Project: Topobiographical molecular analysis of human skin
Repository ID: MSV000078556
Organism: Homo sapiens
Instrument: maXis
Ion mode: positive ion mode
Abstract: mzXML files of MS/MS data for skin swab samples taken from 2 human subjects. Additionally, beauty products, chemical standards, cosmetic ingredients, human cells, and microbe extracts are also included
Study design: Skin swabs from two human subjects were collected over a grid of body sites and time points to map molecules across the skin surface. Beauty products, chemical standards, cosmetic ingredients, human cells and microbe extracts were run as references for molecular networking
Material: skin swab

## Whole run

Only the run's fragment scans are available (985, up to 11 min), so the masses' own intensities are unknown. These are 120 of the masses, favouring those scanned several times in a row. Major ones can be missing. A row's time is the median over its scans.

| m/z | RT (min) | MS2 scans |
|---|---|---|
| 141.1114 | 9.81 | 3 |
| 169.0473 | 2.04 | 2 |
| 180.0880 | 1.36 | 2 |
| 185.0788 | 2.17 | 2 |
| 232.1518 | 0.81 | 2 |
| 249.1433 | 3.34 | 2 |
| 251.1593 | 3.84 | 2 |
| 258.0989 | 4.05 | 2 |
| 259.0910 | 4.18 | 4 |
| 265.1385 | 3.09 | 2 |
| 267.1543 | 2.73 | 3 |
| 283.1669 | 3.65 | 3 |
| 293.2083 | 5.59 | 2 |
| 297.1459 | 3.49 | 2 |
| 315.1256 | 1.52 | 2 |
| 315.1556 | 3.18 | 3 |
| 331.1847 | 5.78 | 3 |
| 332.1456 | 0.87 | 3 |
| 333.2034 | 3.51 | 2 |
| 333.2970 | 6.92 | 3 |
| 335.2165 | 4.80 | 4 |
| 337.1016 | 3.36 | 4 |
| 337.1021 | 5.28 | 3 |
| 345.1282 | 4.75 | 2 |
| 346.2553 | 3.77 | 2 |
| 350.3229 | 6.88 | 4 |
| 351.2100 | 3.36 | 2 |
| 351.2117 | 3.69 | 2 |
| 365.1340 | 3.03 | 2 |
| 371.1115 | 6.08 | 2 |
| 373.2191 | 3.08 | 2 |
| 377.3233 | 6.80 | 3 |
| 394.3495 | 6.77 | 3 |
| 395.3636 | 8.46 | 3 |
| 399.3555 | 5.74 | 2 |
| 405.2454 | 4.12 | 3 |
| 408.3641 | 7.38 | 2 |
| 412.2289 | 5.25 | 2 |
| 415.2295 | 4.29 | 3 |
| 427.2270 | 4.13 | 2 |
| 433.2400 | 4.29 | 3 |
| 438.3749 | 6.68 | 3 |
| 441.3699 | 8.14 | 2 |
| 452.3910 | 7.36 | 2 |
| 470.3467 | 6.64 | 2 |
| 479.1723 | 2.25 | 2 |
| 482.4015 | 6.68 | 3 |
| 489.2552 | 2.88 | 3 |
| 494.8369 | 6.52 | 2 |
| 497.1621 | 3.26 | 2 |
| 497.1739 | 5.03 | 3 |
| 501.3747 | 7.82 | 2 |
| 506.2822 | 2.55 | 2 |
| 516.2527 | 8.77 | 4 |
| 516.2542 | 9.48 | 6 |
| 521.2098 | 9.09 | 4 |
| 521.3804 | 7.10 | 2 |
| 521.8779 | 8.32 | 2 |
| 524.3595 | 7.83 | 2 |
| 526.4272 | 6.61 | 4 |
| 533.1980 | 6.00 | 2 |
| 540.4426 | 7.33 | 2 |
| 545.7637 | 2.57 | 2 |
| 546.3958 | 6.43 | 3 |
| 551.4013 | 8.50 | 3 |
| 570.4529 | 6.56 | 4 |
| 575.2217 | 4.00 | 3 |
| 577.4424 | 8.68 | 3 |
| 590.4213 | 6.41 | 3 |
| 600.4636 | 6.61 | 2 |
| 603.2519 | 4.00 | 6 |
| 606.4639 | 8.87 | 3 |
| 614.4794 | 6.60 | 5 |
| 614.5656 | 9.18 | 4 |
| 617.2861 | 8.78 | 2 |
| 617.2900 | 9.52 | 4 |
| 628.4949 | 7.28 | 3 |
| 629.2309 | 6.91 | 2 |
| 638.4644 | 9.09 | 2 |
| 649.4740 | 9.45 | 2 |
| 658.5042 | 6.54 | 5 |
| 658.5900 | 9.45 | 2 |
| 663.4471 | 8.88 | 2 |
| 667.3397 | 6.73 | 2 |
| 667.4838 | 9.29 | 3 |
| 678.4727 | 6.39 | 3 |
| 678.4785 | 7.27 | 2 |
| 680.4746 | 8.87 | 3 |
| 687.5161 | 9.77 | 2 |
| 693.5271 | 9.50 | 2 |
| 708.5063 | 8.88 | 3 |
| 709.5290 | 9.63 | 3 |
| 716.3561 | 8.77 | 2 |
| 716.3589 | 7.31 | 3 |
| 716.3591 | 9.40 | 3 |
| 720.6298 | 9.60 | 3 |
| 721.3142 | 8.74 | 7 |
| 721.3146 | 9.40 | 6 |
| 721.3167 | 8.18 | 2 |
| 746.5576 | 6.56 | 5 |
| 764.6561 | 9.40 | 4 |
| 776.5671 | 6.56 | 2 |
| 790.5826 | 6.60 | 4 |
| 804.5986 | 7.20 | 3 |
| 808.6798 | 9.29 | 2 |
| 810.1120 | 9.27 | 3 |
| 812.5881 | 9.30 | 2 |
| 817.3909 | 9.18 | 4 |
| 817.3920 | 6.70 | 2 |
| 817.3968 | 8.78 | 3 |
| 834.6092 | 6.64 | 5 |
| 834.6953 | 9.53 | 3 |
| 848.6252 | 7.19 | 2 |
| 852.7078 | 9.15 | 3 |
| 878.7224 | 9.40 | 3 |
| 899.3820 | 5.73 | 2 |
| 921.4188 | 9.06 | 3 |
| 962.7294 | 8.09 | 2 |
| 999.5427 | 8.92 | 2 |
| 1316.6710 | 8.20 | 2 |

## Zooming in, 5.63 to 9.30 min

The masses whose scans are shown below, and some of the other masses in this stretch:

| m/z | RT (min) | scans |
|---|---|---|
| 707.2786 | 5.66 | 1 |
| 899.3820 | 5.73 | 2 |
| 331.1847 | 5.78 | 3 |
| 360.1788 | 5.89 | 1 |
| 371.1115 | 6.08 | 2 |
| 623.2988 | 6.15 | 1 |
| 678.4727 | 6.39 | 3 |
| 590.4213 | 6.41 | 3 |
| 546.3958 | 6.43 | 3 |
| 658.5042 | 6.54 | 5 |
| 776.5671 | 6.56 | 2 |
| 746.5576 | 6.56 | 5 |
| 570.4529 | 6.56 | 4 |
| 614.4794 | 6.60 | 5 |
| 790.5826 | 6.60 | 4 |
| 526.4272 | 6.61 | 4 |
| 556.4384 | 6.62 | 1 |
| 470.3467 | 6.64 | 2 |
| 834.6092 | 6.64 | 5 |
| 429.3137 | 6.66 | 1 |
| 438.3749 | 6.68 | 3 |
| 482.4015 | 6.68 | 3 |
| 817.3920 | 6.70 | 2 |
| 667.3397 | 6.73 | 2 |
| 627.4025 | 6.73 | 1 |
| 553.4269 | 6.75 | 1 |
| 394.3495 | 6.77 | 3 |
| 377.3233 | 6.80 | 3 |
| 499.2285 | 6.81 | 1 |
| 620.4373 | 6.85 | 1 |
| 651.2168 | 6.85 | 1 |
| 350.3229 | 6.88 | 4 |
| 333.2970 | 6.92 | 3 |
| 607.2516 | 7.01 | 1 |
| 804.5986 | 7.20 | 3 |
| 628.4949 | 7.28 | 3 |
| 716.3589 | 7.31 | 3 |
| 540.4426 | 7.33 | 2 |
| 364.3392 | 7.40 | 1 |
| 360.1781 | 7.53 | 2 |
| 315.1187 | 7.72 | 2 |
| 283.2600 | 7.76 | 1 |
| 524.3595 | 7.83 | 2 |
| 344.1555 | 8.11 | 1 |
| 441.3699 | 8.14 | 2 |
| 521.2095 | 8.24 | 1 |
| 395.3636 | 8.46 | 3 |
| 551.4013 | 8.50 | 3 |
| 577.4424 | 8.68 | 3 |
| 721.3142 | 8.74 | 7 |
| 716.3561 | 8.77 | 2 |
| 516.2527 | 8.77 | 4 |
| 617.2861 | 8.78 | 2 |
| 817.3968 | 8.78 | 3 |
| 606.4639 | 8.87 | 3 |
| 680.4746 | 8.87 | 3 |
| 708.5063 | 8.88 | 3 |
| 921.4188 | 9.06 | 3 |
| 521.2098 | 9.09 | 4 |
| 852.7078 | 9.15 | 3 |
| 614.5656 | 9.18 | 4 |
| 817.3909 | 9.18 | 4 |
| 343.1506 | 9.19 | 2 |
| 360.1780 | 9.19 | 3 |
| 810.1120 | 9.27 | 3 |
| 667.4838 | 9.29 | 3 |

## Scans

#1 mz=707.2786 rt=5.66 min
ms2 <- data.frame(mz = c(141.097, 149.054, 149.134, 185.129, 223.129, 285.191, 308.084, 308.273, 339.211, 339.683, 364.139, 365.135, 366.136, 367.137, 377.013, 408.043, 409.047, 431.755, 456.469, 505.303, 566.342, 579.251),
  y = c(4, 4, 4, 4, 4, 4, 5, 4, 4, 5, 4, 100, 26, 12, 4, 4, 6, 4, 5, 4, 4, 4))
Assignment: Ion formula probably C40H44NaO10+. This ion alone may not settle the call. Estimated probability 0.58.
Fragment ions: 409.047: C19H14NaO9+

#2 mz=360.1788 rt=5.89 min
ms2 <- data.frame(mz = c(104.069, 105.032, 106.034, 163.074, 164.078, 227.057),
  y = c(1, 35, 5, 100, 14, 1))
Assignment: Likely Di(propylene glycol) dibenzoate, CC(COCC(C)OC(=O)c1ccccc1)OC(=O)c1ccccc1 or a close isomer (C20H22O5, [M+NH4]+). Estimated probability 0.83.
Structure candidates for C20H22O5 [M+NH4]+, most likely first: Di(propylene glycol) dibenzoate, CC(COCC(C)OC(=O)c1ccccc1)OC(=O)c1ccccc1: 31% | 2-(2-benzoyloxypropoxy)propyl benzoate, CC(COC(=O)c1ccccc1)OCC(C)OC(=O)c1ccccc1: 14% | 2-(1-benzoyloxypropan-2-yloxy)propyl benzoate, CC(COC(=O)c1ccccc1)OC(C)COC(=O)c1ccccc1: 6% | 3-(3-benzoyloxypropoxy)propyl benzoate, O=C(OCCCOCCCOC(=O)c1ccccc1)c1ccccc1: 4% | none of these: 45%
Fragment ions: 163.074: C10H11O2+ | 105.032: C7H5O+

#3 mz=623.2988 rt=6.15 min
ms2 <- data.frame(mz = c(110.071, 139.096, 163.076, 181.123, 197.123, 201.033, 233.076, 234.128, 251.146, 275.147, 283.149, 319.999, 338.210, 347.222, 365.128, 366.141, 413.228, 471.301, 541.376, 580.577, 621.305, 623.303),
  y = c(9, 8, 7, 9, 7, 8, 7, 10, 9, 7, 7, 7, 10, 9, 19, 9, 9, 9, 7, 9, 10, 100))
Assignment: Ion formula probably C30H48NaO12+. This ion alone may not settle the call. Estimated probability 0.84.
Fragment ions: 623.303: precursor | 471.301: C27H44NaO5+ | 413.228: C23H34NaO5+ | 347.222: C21H31O4+ | 251.146: C11H23O6+ | 233.076: C11H14NaO4+ | 181.123: C11H17O2+ | 163.076: C10H11O2+

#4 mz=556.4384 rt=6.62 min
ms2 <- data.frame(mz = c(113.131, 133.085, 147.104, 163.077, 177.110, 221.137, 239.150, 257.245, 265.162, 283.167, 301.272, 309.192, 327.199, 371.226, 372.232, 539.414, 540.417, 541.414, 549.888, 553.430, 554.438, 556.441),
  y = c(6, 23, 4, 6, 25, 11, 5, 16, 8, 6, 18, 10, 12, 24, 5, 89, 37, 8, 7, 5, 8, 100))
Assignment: C28H62NO9+; most likely C28H58O9 as [M+NH4]+. No structure assigned. Estimated probability 0.96. Class: Organooxygen compounds.
Structure candidates for C28H58O9 [M+NH4]+, most likely first: Octaethylene glycol monododecyl ether, CCCCCCCCCCCCOCCOCCOCCOCCOCCOCCOCCOCCO: 46% | none of these: 54%
Fragment ions: 539.414: C28H59O9+ loss of NH3 | 371.226: C16H35O9+ | 327.199: C14H31O8+ | 301.272: C18H37O3+ | 265.162: C12H25O6+ | 257.245: C16H33O2+ | 221.137: C10H21O5+ | 177.110: C8H17O4+ | 133.085: C6H13O3+ | 113.131: C8H17+

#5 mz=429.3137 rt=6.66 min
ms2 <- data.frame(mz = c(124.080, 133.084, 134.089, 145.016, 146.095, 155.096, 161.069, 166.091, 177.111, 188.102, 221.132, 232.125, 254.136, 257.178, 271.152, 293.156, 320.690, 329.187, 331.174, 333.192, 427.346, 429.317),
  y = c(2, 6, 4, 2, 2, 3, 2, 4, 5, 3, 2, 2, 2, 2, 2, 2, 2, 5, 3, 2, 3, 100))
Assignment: Ion formula probably C22H46NaO6+. This ion alone may not settle the call.

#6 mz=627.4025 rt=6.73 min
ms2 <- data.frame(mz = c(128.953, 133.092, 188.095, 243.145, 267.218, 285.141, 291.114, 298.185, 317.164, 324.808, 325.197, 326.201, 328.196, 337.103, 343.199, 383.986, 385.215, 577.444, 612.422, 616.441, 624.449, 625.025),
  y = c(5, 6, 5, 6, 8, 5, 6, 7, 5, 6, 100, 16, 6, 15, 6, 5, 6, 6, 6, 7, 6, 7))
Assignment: C32H60NaO10+; most likely C16H30O5 as [2M+Na]+. No structure assigned. This ion alone may not settle the call. Estimated probability 0.74.
Fragment ions: 385.215: C18H34NaO7+

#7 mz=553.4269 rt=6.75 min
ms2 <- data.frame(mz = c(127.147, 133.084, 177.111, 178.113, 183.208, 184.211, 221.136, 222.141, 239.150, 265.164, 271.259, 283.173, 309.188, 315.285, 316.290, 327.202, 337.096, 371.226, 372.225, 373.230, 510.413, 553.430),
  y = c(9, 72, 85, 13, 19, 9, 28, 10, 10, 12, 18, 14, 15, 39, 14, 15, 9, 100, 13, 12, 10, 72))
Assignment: C29H61O9+; most likely C29H60O9 as [M+H]+. No structure assigned. Estimated probability 0.91.
Structure candidates for C29H60O9 [M+H]+, most likely first: CCCCCCCCCCCCCOCCOCCOCCOCCOCCOCCOCCOCCO: 13% | none of these: 87%
Fragment ions: 553.430: precursor | 371.226: C16H35O9+ | 327.202: C14H31O8+ | 315.285: C19H39O3+ | 309.188: C14H29O7+ | 283.173: C12H27O7+ | 271.259: C17H35O2+ | 265.164: C12H25O6+ | 239.150: C10H23O6+ | 221.136: C10H21O5+ | 183.208: C13H27+ | 177.111: C8H17O4+ | 133.084: C6H13O3+ | 127.147: C9H19+

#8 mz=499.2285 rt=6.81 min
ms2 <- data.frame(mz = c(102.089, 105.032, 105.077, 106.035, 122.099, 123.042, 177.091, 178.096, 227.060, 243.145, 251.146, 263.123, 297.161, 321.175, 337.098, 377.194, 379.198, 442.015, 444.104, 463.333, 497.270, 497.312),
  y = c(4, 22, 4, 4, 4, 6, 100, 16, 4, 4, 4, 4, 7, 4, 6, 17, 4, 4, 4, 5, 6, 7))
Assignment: Ion formula probably C28H35O8+. This ion alone may not settle the call. Estimated probability 0.80.
Fragment ions: 377.194: C21H29O6+ | 177.091: C11H13O2+ | 123.042: C7H7O2+ | 105.032: C7H5O+

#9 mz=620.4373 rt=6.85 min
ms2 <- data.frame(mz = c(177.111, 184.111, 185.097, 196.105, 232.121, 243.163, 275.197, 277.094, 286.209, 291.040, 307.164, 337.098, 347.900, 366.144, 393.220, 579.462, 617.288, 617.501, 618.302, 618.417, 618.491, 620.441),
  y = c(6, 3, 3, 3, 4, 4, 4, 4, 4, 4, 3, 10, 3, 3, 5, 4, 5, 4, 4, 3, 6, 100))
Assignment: Ion formula probably C30H63NNaO10+. This ion alone may not settle the call.

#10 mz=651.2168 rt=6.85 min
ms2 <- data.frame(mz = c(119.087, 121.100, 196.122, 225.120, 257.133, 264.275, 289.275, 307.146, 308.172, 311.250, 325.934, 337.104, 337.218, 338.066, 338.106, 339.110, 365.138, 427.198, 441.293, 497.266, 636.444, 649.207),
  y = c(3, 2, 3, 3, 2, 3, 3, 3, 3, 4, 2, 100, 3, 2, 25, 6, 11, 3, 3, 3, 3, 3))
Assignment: The ion is C36H36NaO10+. Estimated probability 0.98.

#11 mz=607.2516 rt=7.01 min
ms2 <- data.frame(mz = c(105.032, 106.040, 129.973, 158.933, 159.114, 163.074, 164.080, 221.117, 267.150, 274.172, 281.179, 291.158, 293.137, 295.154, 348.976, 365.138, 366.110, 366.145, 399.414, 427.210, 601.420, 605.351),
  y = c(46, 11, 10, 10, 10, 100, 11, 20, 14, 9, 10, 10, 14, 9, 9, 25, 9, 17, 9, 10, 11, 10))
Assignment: The ion is C34H39O10+. This ion alone may not settle the call. Estimated probability 0.94.
Fragment ions: 427.210: C25H31O6+ | 295.154: C16H23O5+ | 293.137: C16H21O5+ | 291.158: C17H23O4+ | 221.117: C13H17O3+ | 163.074: C10H11O2+ | 105.032: C7H5O+

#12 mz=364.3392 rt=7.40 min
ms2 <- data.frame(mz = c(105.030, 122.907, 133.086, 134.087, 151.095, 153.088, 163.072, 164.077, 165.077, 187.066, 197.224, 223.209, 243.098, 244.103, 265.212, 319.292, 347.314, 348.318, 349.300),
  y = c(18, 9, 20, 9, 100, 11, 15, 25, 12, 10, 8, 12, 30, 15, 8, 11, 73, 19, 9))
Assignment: C20H46NO4+; most likely C20H42O4 as [M+NH4]+. No structure assigned. This scan alone may not settle the call. Estimated probability 0.82.
Structure candidates for C20H42O4 [M+NH4]+, most likely first: 2-[2-(2-tetradecoxyethoxy)ethoxy]ethanol, CCCCCCCCCCCCCCOCCOCCOCCO: 36% | CC(C)CCCCCCCCCCCOCCOCCOCCO (in silico): 3% | none of these: 61%
Fragment ions: 347.314: C20H43O4+ loss of NH3 | 197.224: C14H29+ | 151.095: C6H15O4+

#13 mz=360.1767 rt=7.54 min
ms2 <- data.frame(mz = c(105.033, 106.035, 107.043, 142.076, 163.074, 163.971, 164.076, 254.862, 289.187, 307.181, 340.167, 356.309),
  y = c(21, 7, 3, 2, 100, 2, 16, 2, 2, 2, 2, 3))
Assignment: Likely Di(propylene glycol) dibenzoate, CC(COCC(C)OC(=O)c1ccccc1)OC(=O)c1ccccc1 or a close isomer (C20H22O5, [M+NH4]+). Estimated probability 0.82.
Structure candidates for C20H22O5 [M+NH4]+, most likely first: Di(propylene glycol) dibenzoate, CC(COCC(C)OC(=O)c1ccccc1)OC(=O)c1ccccc1: 34% | 2-(2-benzoyloxypropoxy)propyl benzoate, CC(COC(=O)c1ccccc1)OCC(C)OC(=O)c1ccccc1: 14% | 2-(1-benzoyloxypropan-2-yloxy)propyl benzoate, CC(COC(=O)c1ccccc1)OC(C)COC(=O)c1ccccc1: 6% | 3-(3-benzoyloxypropoxy)propyl benzoate, O=C(OCCCOCCCOC(=O)c1ccccc1)c1ccccc1: 4% | none of these: 42%
Fragment ions: 163.074: C10H11O2+ | 105.033: C7H5O+

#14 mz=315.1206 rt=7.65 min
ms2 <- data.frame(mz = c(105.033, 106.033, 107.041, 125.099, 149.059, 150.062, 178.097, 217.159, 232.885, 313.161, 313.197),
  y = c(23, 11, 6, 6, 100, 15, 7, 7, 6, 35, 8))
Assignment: Likely Diethylene glycol dibenzoate, O=C(OCCOCCOC(=O)c1ccccc1)c1ccccc1 (C18H18O5, [M+H]+). This scan alone may not settle the call. Estimated probability 0.77.
Structure candidates for C18H18O5 [M+H]+, most likely first: Diethylene glycol dibenzoate, O=C(OCCOCCOC(=O)c1ccccc1)c1ccccc1: 77% | none of these: 23%
Fragment ions: 149.059: C9H9O2+ (*CCOC(=O)c1ccccc1) | 105.033: C7H5O+ benzoyl

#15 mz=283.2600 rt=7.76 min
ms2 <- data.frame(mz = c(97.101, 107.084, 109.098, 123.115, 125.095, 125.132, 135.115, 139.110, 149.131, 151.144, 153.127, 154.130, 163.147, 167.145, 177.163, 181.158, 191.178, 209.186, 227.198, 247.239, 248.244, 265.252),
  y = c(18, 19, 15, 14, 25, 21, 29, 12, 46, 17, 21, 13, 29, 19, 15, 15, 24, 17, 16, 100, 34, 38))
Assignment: Ion formula probably C18H35O2+. This scan alone may not settle the call. Estimated probability 0.77.
Fragment ions: 265.252: C18H33O+ loss of H2O | 247.239: C18H31+ loss of 2 H2O | 227.198: C14H27O2+ loss of C4H8 | 181.158: C12H21O+ | 153.127: C10H17O+ | 149.131: C11H17+ | 139.110: C9H15O+ | 135.115: C10H15+ | 125.132: C9H17+ | 125.095: C8H13O+ | 123.115: C9H15+ | 107.084: C8H11+ | 97.101: C7H13+

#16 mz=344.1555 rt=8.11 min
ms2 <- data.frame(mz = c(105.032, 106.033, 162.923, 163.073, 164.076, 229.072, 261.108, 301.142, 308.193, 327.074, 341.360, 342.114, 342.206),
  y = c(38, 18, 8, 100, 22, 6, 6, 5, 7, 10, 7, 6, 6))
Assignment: [M+H]+ of C20H22O5; a weak lead is Di(propylene glycol) dibenzoate, CC(COCC(C)OC(=O)c1ccccc1)OC(=O)c1ccccc1 or something close to it. The selected precursor is its M+1 isotope peak. Estimated probability 0.58.

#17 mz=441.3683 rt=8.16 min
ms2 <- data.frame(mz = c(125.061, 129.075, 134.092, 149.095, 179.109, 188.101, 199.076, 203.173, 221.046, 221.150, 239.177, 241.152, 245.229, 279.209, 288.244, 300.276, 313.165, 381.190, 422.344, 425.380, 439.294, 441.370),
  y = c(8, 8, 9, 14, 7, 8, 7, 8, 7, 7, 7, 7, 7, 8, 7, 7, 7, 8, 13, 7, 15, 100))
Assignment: Ion formula probably C30H49O2+. This scan alone may not settle the call.

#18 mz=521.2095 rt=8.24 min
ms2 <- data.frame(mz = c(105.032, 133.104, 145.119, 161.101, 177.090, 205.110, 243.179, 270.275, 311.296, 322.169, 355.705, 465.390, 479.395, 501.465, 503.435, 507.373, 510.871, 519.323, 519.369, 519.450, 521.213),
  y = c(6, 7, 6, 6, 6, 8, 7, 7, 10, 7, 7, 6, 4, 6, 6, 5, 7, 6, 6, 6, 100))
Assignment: Ion formula probably C28H34NaO8+. This ion alone may not settle the call.

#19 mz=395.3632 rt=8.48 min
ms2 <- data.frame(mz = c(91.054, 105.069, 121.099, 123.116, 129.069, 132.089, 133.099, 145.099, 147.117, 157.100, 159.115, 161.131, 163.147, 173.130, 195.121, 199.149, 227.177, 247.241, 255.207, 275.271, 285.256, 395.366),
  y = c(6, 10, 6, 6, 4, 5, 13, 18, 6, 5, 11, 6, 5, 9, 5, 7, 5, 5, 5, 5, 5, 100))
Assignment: Ion formula probably C29H47+. This scan alone may not settle the call. Estimated probability 0.79.
Fragment ions: 395.366: precursor | 285.256: C21H33+ | 275.271: C20H35+ | 255.207: C19H27+ | 247.241: C18H31+ | 227.177: C17H23+ | 199.149: C15H19+ | 173.130: C13H17+ | 163.147: C12H19+ | 161.131: C12H17+ | 159.115: C12H15+ | 157.100: C12H13+ | 147.117: C11H15+ | 145.099: C11H13+ | 133.099: C10H13+ | 129.069: C10H9+ | 123.116: C9H15+ | 121.099: C9H13+ | 105.069: C8H9+ | 91.054: C7H7+

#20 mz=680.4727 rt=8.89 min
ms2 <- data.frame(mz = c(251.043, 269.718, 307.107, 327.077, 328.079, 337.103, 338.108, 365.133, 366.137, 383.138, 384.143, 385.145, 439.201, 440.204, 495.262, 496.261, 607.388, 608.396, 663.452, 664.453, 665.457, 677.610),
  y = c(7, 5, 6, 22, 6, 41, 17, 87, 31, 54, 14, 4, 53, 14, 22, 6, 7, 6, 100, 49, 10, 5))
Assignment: Ion formula probably C42H67NO4P+. This scan alone may not settle the call. Estimated probability 0.55.
Fragment ions: 663.452: C42H64O4P+ loss of NH3 | 607.388: C38H56O4P+ loss of C4H11N | 496.261: C29H39NO4P+ | 495.262: C30H40O4P+ | 439.201: C26H32O4P+ | 383.138: C22H24O4P+ | 251.043: C12H12O4P+

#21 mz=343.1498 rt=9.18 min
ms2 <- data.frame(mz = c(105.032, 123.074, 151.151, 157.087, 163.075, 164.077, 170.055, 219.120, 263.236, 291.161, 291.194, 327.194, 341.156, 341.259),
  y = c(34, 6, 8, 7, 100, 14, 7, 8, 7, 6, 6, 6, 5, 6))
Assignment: [M+H]+ of C20H22O5; a weak lead is Di(propylene glycol) dibenzoate, CC(COCC(C)OC(=O)c1ccccc1)OC(=O)c1ccccc1 or something close to it. This scan alone may not settle the call. Estimated probability 0.60.
Structure candidates for C20H22O5 [M+H]+, most likely first: Di(propylene glycol) dibenzoate, CC(COCC(C)OC(=O)c1ccccc1)OC(=O)c1ccccc1: 39% | 2-(2-benzoyloxypropoxy)propyl benzoate, CC(COC(=O)c1ccccc1)OCC(C)OC(=O)c1ccccc1: 7% | 3-(3-benzoyloxypropoxy)propyl benzoate, O=C(OCCCOCCCOC(=O)c1ccccc1)c1ccccc1: 7% | 2-(1-benzoyloxypropan-2-yloxy)propyl benzoate, CC(COC(=O)c1ccccc1)OC(C)COC(=O)c1ccccc1: 5% | none of these: 42%
Fragment ions: 163.075: C10H11O2+ | 157.087: C8H13O3+ | 105.032: C7H5O+

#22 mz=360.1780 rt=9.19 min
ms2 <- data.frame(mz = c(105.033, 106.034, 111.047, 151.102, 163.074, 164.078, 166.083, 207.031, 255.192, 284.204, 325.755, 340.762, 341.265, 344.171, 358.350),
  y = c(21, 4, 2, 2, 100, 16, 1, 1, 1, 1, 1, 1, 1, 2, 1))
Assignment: Likely Di(propylene glycol) dibenzoate, CC(COCC(C)OC(=O)c1ccccc1)OC(=O)c1ccccc1 or a close isomer (C20H22O5, [M+NH4]+). Estimated probability 0.82.
Structure candidates for C20H22O5 [M+NH4]+, most likely first: Di(propylene glycol) dibenzoate, CC(COCC(C)OC(=O)c1ccccc1)OC(=O)c1ccccc1: 34% | 2-(2-benzoyloxypropoxy)propyl benzoate, CC(COC(=O)c1ccccc1)OCC(C)OC(=O)c1ccccc1: 14% | 2-(1-benzoyloxypropan-2-yloxy)propyl benzoate, CC(COC(=O)c1ccccc1)OC(C)COC(=O)c1ccccc1: 6% | 3-(3-benzoyloxypropoxy)propyl benzoate, O=C(OCCCOCCCOC(=O)c1ccccc1)c1ccccc1: 4% | none of these: 42%
Fragment ions: 163.074: C10H11O2+ | 105.033: C7H5O+

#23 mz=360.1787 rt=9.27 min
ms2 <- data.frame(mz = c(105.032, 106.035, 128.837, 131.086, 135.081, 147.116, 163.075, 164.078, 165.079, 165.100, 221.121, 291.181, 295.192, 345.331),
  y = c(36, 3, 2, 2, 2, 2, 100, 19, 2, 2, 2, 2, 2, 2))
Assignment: Likely Di(propylene glycol) dibenzoate, CC(COCC(C)OC(=O)c1ccccc1)OC(=O)c1ccccc1 or a close isomer (C20H22O5, [M+NH4]+). Estimated probability 0.83. Class: Benzene and substituted derivatives.
Structure candidates for C20H22O5 [M+NH4]+, most likely first: Di(propylene glycol) dibenzoate, CC(COCC(C)OC(=O)c1ccccc1)OC(=O)c1ccccc1: 34% | 2-(2-benzoyloxypropoxy)propyl benzoate, CC(COC(=O)c1ccccc1)OCC(C)OC(=O)c1ccccc1: 14% | 2-(1-benzoyloxypropan-2-yloxy)propyl benzoate, CC(COC(=O)c1ccccc1)OC(C)COC(=O)c1ccccc1: 6% | 3-(3-benzoyloxypropoxy)propyl benzoate, O=C(OCCCOCCCOC(=O)c1ccccc1)c1ccccc1: 4% | none of these: 42%
Fragment ions: 163.075: C10H11O2+ | 105.032: C7H5O+

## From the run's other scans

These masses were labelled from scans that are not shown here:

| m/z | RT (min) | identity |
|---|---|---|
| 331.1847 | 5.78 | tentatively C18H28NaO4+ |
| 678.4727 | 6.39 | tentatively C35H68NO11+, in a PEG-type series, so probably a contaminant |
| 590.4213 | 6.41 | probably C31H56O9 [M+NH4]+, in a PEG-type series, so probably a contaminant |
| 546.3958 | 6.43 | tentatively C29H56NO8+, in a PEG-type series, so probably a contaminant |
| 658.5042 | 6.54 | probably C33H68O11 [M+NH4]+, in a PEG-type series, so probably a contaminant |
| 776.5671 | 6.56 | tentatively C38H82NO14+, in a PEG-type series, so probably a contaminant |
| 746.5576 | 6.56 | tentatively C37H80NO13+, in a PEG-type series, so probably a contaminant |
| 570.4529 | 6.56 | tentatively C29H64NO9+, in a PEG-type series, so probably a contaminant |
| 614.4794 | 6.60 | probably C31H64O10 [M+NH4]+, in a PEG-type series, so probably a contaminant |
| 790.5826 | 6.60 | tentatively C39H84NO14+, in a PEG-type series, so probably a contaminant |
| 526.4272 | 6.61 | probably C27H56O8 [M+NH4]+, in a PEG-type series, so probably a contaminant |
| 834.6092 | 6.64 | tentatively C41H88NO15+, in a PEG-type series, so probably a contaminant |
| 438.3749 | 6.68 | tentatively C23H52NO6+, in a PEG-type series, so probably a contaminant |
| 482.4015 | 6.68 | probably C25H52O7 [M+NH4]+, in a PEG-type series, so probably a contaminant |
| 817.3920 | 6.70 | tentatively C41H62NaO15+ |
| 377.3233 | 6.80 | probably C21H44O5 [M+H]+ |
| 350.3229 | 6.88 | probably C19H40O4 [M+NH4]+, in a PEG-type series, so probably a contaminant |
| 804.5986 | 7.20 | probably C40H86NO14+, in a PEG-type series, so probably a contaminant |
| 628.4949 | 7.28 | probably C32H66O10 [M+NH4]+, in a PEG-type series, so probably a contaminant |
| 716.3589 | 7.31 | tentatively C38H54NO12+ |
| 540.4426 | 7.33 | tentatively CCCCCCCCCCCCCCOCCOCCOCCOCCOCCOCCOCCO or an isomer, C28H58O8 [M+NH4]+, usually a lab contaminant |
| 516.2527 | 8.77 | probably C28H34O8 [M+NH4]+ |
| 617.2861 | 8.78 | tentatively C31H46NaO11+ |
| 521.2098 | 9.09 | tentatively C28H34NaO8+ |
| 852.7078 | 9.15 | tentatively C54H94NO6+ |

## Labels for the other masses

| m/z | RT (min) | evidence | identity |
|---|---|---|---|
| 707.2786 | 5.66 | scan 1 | tentatively C40H44NaO10+ |
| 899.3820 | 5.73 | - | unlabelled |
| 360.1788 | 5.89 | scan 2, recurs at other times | likely Di(propylene glycol) dibenzoate or an isomer, C20H22O5 [M+NH4]+, usually a lab contaminant (perhaps background, or a peak's tail) |
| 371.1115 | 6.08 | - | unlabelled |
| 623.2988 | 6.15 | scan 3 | tentatively C30H48NaO12+ |
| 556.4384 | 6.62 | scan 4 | probably C28H58O9 [M+NH4]+, in a PEG-type series, so probably a contaminant |
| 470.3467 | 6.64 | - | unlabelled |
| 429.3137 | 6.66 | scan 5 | tentatively C22H46NaO6+ |
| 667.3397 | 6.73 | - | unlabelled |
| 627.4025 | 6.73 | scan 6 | probably C16H30O5 [2M+Na]+ |
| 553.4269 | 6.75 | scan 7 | probably C29H60O9 [M+H]+ |
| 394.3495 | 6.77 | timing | probably [M+NH4]+ of the molecule that gives 377.3233 (C21H44O5) |
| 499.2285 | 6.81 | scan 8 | tentatively C28H35O8+ |
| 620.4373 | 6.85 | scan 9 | tentatively C30H63NNaO10+ |
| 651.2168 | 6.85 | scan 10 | C36H36NaO10+ |
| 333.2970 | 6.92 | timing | probably [M+H]+ of the molecule that gives 350.3229 (C19H40O4), in a PEG-type series, so probably a contaminant |
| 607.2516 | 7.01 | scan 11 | probably C34H39O10+ |
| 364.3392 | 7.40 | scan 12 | probably C20H42O4 [M+NH4]+, in a PEG-type series, so probably a contaminant |
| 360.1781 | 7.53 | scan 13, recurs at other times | likely Di(propylene glycol) dibenzoate or an isomer, C20H22O5 [M+NH4]+, usually a lab contaminant (perhaps background, or a peak's tail) |
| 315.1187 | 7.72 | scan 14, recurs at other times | likely Diethylene glycol dibenzoate, C18H18O5 [M+H]+, usually a lab contaminant (perhaps background, or a peak's tail) |
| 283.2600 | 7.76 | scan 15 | tentatively C18H35O2+ |
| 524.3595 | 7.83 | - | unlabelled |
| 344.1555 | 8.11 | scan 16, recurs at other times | perhaps an isotope peak of C20H23O5+ (perhaps background, or a peak's tail) |
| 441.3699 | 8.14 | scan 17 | tentatively C30H49O2+ |
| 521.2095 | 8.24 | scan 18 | tentatively C28H34NaO8+ |
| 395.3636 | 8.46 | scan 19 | tentatively C29H47+ |
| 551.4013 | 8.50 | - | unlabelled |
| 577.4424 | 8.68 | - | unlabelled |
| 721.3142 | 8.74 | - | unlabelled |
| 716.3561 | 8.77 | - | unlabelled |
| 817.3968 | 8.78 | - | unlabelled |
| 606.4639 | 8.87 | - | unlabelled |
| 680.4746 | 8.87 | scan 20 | tentatively C42H67NO4P+ |
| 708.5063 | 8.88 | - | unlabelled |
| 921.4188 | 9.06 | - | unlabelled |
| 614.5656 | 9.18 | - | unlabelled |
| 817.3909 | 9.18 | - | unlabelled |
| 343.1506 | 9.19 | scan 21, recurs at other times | tentatively Di(propylene glycol) dibenzoate or an isomer, C20H22O5 [M+H]+, usually a lab contaminant (perhaps background, or a peak's tail) |
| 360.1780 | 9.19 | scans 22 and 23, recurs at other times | likely Di(propylene glycol) dibenzoate or an isomer, C20H22O5 [M+NH4]+, usually a lab contaminant (perhaps background, or a peak's tail) |
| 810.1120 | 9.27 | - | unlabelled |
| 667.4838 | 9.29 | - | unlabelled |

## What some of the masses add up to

- At 6.80 min, 2 masses probably come from one molecule, C21H44O5: 377.3233 [M+H]+ and 394.3495 [M+NH4]+.
- At 6.88 min, 2 masses probably come from one molecule, C19H40O4, in a PEG-type series, so probably a contaminant: 350.3229 [M+NH4]+ and 333.2970 [M+H]+.